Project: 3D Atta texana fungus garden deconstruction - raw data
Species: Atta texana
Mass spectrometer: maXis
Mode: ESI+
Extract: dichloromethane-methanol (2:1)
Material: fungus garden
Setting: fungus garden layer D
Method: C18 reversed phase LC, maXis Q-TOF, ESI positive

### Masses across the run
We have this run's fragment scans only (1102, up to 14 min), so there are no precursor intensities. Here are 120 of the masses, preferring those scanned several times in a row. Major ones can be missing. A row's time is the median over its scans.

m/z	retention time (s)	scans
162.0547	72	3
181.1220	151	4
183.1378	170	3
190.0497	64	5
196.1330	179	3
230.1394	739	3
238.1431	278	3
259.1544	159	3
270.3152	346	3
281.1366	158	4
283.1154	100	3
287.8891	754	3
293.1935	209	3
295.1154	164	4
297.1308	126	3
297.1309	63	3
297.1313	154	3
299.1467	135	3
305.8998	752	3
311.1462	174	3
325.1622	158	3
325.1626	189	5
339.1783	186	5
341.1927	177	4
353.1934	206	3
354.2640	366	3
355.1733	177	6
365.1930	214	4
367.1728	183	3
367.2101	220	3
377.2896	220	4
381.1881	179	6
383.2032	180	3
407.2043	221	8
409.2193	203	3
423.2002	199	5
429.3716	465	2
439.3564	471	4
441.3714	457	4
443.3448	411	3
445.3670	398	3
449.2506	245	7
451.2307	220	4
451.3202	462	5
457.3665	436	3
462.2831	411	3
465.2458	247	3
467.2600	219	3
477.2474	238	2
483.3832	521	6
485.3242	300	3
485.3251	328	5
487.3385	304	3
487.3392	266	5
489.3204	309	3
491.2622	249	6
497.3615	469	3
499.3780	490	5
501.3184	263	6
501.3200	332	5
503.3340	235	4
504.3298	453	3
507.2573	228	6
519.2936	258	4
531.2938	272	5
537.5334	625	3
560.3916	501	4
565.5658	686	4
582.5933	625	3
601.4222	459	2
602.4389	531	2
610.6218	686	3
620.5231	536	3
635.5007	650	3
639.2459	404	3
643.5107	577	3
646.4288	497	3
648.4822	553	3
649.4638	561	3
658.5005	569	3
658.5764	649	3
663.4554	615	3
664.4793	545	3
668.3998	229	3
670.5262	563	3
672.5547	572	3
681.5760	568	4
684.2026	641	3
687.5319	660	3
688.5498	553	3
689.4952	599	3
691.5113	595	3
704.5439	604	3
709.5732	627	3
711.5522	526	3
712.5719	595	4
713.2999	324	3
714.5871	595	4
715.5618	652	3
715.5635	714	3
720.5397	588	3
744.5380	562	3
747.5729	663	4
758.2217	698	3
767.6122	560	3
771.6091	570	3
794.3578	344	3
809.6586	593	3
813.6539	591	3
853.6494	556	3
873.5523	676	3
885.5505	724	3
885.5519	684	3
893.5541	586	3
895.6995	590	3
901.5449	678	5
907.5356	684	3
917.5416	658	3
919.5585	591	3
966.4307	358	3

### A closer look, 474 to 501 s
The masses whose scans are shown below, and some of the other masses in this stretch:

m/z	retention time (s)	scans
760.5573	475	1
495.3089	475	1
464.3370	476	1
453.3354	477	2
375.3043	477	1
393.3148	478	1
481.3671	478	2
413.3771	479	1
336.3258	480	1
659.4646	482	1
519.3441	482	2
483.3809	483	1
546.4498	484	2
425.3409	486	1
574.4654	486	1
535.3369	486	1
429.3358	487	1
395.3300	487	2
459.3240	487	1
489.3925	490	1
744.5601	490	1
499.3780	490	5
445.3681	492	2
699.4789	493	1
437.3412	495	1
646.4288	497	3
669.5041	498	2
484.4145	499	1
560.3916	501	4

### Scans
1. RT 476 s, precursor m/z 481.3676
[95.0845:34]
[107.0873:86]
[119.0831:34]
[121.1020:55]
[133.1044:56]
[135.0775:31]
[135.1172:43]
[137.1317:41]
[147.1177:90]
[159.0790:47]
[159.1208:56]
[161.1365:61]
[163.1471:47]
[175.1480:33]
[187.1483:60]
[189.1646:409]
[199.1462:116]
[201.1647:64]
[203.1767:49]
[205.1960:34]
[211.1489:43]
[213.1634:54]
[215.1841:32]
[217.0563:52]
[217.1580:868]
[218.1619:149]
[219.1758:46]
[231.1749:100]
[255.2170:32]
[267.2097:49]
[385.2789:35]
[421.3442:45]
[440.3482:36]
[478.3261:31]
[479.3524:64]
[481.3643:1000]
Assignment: Ion formula C32H49O3+; adduct and structure open.
Peak assignments:
135.1172 C10H15+
137.1317 C10H17+
147.1177 C11H15+
163.1471 C12H19+
187.1483 C14H19+
189.1646 C14H21+
211.1489 C16H19+
213.1634 C16H21+
217.1580 C15H21O+
231.1749 C16H23O+
267.2097 C20H27+
421.3442 C30H45O+ loss of C2H4O2
481.3643 C32H49O3+ (precursor)

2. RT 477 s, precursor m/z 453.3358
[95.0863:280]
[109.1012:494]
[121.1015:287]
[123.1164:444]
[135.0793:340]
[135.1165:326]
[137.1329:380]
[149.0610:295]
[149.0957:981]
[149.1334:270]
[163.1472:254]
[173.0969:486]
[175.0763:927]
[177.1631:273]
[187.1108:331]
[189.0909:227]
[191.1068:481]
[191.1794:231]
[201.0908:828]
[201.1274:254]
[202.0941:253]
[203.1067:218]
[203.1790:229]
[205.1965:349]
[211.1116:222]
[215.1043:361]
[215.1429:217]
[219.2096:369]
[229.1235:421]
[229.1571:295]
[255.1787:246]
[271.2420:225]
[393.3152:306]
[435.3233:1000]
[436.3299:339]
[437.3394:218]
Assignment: Likely formula C30H44O3 ([M+H]+, ion C30H45O3+).
Peak assignments:
95.0863 C7H11+
109.1012 C8H13+
123.1164 C9H15+
135.0793 C9H11O+
135.1165 C10H15+
137.1329 C10H17+
149.0957 C10H13O+
163.1472 C12H19+
173.0969 C12H13O+
177.1631 C13H21+
187.1108 C13H15O+
189.0909 C12H13O2+
191.1068 C12H15O2+
191.1794 C14H23+
201.0908 C13H13O2+
201.1274 C14H17O+
203.1067 C13H15O2+
203.1790 C15H23+
211.1116 C15H15O+
215.1429 C15H19O+
219.2096 C16H27+
271.2420 C20H31+
393.3152 C28H41O+ loss of C2H4O2
435.3233 C30H43O2+ loss of H2O

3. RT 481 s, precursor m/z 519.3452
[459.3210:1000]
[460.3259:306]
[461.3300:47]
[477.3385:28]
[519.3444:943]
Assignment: Ion formula C32H48NaO4+; adduct and structure open. This ion alone may not settle the call.
Peak assignments:
459.3210 C30H44NaO2+ loss of C2H4O2
519.3444 C32H48NaO4+ (precursor)

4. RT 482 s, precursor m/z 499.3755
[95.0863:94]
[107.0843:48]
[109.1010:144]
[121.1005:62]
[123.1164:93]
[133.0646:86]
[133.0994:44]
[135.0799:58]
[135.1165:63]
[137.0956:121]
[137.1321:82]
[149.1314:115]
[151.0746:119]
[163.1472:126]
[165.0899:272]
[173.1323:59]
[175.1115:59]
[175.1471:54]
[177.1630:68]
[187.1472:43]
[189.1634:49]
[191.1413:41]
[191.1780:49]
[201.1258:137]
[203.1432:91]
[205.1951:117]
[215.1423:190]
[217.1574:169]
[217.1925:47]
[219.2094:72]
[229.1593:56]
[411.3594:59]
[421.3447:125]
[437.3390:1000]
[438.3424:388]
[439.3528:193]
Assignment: Ion formula probably C30H52NaO4+.
Peak assignments:
95.0863 C7H11+
109.1010 C8H13+
123.1164 C9H15+
133.0646 C9H9O+
135.0799 C9H11O+
135.1165 C10H15+
137.0956 C9H13O+
137.1321 C10H17+
149.1314 C11H17+
151.0746 C9H11O2+
163.1472 C12H19+
165.0899 C10H13O2+
173.1323 C13H17+
175.1115 C12H15O+
175.1471 C13H19+
177.1630 C13H21+
187.1472 C14H19+
189.1634 C14H21+
191.1413 C11H20NaO+
201.1258 C12H18NaO+
203.1432 C14H19O+
205.1951 C15H25+
215.1423 C15H19O+
217.1574 C15H21O+
229.1593 C16H21O+
411.3594 C27H48NaO+ loss of C3H4O3
439.3528 C28H48NaO2+ loss of C2H4O2

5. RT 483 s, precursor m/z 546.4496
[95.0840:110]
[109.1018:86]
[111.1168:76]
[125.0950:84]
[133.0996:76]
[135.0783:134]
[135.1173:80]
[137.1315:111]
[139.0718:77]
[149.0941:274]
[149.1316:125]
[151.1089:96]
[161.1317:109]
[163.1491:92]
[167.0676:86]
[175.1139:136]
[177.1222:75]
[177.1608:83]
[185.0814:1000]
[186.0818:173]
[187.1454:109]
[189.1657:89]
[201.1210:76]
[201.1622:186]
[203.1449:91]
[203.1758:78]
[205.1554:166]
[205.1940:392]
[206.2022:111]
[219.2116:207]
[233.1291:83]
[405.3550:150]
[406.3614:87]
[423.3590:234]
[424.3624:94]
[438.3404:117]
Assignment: Ion formula probably C34H60NO4+. This scan alone may not settle the call.
Peak assignments:
109.1018 C8H13+
111.1168 C8H15+
125.0950 C8H13O+
135.1173 C10H15+
137.1315 C10H17+
149.1316 C11H17+
161.1317 C12H17+
185.0814 C9H13O4+
205.1940 C15H25+
219.2116 C16H27+

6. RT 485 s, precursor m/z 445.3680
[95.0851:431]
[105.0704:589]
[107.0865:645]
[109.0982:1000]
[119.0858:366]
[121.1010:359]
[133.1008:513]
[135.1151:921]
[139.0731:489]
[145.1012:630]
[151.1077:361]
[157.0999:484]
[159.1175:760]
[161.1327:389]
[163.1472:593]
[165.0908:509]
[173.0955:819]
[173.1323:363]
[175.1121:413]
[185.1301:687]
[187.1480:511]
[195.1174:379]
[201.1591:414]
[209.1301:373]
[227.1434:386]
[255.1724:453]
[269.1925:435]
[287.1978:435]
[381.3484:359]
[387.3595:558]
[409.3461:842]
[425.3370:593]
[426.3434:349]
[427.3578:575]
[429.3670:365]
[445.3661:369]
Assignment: Ion formula probably C29H49O3+.

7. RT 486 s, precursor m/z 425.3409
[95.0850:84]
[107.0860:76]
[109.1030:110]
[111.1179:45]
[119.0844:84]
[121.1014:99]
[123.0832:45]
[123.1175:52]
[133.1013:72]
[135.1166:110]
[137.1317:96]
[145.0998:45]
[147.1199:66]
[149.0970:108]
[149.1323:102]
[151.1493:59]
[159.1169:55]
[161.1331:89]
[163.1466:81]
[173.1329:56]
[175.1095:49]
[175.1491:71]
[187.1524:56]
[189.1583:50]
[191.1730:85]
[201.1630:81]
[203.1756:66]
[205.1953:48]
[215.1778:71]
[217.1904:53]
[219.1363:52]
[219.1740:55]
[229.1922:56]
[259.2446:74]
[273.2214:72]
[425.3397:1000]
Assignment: Ion formula C29H45O2+; adduct and structure open. This scan alone may not settle the call.

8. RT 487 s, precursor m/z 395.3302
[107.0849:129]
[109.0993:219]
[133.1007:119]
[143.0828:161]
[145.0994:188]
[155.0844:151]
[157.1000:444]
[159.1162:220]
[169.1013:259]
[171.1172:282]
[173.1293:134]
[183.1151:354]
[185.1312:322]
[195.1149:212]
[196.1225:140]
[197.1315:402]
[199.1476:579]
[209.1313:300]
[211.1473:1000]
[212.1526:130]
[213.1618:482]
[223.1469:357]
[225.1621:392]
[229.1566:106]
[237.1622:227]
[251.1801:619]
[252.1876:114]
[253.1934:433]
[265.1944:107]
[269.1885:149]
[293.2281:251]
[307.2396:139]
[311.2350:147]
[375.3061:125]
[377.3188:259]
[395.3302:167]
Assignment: Ion formula C28H43O+; adduct and structure open. Class: Steroids and steroid derivatives.
Possible structures (probability):
Cerevisterol, CC(C)C(C)C=CC(C)C1CCC2C3=CC(O)C4(O)CC(O)CCC4(C)C3CCC21C as [M+H-2H2O]+: 0.17
ergosta-5,7,22,24(28)-tetraen-3beta-ol, C=C(C=CC(C)C1CCC2C3=CC=C4CC(O)CCC4(C)C3CCC21C)C(C)C as [M+H]+: 0.14
2beta,3beta,12alpha-trihydroxyergosta-7,22-diene, CC(C)C(C)C=CC(C)C1CCC2C3=CCC4CC(O)C(O)CC4(C)C3CC(O)C21C as [M+H-2H2O]+: 0.06
none of these: 0.63
Peak assignments:
107.0849 C8H11+
155.0844 C12H11+
159.1162 C12H15+
169.1013 C13H13+
171.1172 C13H15+
197.1315 C15H17+
199.1476 C15H19+
209.1313 C16H17+
211.1473 C16H19+
223.1469 C17H19+
251.1801 C19H23+
252.1876 C19H24+•
265.1944 C20H25+
269.1885 C19H25O+
311.2350 C22H31O+ loss of C6H12
377.3188 C28H41+ loss of H2O
395.3302 C28H43O+ (precursor)

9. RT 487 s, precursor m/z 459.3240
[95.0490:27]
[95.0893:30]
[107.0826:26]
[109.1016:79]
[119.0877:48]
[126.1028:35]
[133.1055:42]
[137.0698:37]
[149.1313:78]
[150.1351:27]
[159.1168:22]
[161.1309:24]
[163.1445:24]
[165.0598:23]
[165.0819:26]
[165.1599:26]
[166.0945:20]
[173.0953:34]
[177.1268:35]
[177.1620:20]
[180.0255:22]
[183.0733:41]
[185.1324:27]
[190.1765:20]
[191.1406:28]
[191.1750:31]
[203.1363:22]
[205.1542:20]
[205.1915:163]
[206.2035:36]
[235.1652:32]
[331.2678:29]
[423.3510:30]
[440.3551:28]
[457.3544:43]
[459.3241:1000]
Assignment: Ion formula probably C30H44NaO2+. This ion alone may not settle the call.

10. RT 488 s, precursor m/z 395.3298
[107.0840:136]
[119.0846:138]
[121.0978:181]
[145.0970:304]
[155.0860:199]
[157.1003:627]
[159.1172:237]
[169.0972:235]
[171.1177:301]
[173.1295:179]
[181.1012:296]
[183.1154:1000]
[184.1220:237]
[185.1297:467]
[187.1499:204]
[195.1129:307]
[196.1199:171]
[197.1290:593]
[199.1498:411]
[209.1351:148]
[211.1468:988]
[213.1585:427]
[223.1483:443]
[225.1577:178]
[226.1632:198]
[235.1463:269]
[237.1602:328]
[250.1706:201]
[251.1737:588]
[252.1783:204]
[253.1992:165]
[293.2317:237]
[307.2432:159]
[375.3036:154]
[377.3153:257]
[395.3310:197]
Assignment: Low-mass fragments fit 169.0972 C8H13N2O2+, 159.1172 C12H15+, 157.1003 C12H13+, 155.0860 C12H11+, 145.0970 C6H13N2O2+, 119.0846 C9H11+.

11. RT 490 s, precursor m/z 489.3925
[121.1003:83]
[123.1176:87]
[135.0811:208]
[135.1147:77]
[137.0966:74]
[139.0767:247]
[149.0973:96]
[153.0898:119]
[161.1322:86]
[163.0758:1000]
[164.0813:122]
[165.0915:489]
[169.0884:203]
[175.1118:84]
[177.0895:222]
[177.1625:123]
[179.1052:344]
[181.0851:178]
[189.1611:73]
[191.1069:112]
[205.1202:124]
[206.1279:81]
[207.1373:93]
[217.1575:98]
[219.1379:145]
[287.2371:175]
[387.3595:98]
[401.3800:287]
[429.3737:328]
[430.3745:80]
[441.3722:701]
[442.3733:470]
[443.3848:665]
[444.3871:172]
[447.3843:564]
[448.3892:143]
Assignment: Ion formula C31H53O4+; adduct and structure open. Class: Prenol lipids.
Peak assignments:
123.1176 C9H15+
135.0811 C9H11O+
137.0966 C9H13O+
161.1322 C12H17+
163.0758 C10H11O2+
165.0915 C10H13O2+
175.1118 C12H15O+
181.0851 C10H13O3+
191.1069 C12H15O2+
207.1373 C13H19O2+
217.1575 C15H21O+
219.1379 C14H19O2+
287.2371 C20H31O+
429.3737 C29H49O2+ loss of C2H4O2
441.3722 C30H49O2+ loss of CH4O2
447.3843 C29H51O3+ loss of C2H2O

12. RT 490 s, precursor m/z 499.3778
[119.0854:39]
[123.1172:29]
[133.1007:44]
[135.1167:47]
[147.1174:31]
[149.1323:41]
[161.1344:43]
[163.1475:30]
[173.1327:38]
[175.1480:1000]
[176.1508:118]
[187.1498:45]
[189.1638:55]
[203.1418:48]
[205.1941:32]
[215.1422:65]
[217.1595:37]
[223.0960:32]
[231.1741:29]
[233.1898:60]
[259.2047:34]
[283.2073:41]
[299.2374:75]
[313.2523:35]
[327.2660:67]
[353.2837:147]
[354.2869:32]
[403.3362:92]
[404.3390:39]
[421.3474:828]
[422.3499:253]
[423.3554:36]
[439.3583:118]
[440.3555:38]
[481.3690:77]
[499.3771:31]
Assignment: Ion formula C32H51O4+; adduct and structure open.
Peak assignments:
135.1167 C10H15+
149.1323 C11H17+
175.1480 C13H19+
189.1638 C14H21+
215.1422 C15H19O+
233.1898 C16H25O+
299.2374 C21H31O+
353.2837 C25H37O+
403.3362 C30H43+
421.3474 C30H45O+ loss of C2H6O3
439.3583 C30H47O2+ loss of C2H4O2
481.3690 C32H49O3+ loss of H2O
499.3771 C32H51O4+ (precursor)

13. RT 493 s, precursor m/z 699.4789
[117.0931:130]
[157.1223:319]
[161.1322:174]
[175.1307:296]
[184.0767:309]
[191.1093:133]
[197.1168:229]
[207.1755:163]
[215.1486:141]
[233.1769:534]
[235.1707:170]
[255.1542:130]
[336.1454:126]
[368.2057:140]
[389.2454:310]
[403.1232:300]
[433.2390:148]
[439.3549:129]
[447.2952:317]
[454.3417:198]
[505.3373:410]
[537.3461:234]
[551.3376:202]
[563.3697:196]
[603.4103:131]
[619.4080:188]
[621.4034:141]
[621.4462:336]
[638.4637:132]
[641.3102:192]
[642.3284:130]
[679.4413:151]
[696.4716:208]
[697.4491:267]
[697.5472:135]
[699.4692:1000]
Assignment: Low-mass fragments fit 161.1322 C12H17+, 157.1223 C9H17O2+.

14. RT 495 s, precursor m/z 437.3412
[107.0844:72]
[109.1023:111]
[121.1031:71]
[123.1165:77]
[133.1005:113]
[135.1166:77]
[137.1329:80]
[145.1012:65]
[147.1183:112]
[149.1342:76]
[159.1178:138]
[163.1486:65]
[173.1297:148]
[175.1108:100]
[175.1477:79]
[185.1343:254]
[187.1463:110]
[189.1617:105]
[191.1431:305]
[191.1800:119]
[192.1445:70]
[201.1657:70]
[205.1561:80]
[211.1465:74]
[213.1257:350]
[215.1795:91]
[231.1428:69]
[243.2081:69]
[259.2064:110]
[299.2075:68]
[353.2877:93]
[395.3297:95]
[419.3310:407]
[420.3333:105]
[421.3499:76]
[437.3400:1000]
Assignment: Ion formula C30H45O2+; adduct and structure open. This scan alone may not settle the call.

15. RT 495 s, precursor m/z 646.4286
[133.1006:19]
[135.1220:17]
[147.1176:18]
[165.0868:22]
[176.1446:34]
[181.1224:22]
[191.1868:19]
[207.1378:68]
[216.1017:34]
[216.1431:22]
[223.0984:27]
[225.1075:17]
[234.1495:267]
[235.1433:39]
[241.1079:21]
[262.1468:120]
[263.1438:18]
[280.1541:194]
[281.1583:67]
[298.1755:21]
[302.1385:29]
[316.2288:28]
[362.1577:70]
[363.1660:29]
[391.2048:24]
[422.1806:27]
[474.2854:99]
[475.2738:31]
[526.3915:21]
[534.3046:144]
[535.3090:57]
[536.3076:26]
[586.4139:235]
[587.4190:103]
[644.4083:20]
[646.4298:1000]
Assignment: Ion formula probably C35H61NNaO8+. This scan alone may not settle the call.
Peak assignments:
147.1176 C11H15+
181.1224 C11H17O2+
207.1378 C13H19O2+
216.1017 C13H14NO2+
223.0984 C15H13NO+•
234.1495 C14H20NO2+
241.1079 C12H17O5+
263.1438 C19H19O+
280.1541 C15H22NO4+
302.1385 C17H20NO4+
362.1577 C17H25NNaO6+
363.1660 C17H26NNaO6+•
534.3046 C27H45NNaO8+
646.4298 C35H61NNaO8+ (precursor)

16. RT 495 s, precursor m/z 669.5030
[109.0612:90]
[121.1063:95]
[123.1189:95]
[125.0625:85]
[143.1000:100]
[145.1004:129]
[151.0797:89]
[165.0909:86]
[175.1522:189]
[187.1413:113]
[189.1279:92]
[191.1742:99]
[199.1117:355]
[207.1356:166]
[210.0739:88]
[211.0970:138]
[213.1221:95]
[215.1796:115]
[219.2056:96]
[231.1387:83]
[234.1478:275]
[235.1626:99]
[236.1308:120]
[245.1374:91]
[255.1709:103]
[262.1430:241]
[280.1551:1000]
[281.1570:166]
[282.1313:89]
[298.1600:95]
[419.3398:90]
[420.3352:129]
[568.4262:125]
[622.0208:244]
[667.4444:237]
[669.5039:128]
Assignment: Low-mass fragments fit 145.1004 C11H13+.

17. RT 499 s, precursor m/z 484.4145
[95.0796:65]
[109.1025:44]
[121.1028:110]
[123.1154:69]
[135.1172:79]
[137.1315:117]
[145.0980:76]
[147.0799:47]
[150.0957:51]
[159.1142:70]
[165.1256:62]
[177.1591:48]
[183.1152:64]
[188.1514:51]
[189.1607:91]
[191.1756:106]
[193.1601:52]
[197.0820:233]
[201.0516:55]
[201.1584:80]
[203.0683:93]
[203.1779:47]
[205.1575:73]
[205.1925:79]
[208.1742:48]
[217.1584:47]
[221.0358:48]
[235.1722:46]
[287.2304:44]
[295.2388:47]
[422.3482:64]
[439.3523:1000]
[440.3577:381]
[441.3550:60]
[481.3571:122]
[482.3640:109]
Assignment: Ion formula probably C32H54NO2+. This scan alone may not settle the call. Some main peaks are unassigned, so the spectrum may be mixed.

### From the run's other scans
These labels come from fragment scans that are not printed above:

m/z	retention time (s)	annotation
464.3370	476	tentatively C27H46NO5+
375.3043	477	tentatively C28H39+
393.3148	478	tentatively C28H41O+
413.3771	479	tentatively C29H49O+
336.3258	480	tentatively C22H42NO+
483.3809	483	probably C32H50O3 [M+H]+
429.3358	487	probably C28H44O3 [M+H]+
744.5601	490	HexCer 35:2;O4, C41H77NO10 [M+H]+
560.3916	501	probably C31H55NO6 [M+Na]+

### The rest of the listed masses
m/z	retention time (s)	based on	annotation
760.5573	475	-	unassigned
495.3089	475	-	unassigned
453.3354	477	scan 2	probably C30H44O3 [M+H]+
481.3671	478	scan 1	C32H49O3+
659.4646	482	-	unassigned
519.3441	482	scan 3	probably C32H48NaO4+
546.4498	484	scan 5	tentatively C34H60NO4+
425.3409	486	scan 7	probably C29H45O2+
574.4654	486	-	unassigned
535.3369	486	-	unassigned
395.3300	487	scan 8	C28H43O+
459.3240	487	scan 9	tentatively C30H44NaO2+
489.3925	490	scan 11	C31H53O4+
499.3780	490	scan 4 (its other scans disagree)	tentatively C30H52NaO4+
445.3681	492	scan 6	tentatively C29H49O3+
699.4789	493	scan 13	unassigned
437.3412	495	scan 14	probably C30H45O2+
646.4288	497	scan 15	tentatively C35H61NNaO8+
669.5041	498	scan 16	unassigned
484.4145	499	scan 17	tentatively C32H54NO2+ (the spectrum may be mixed)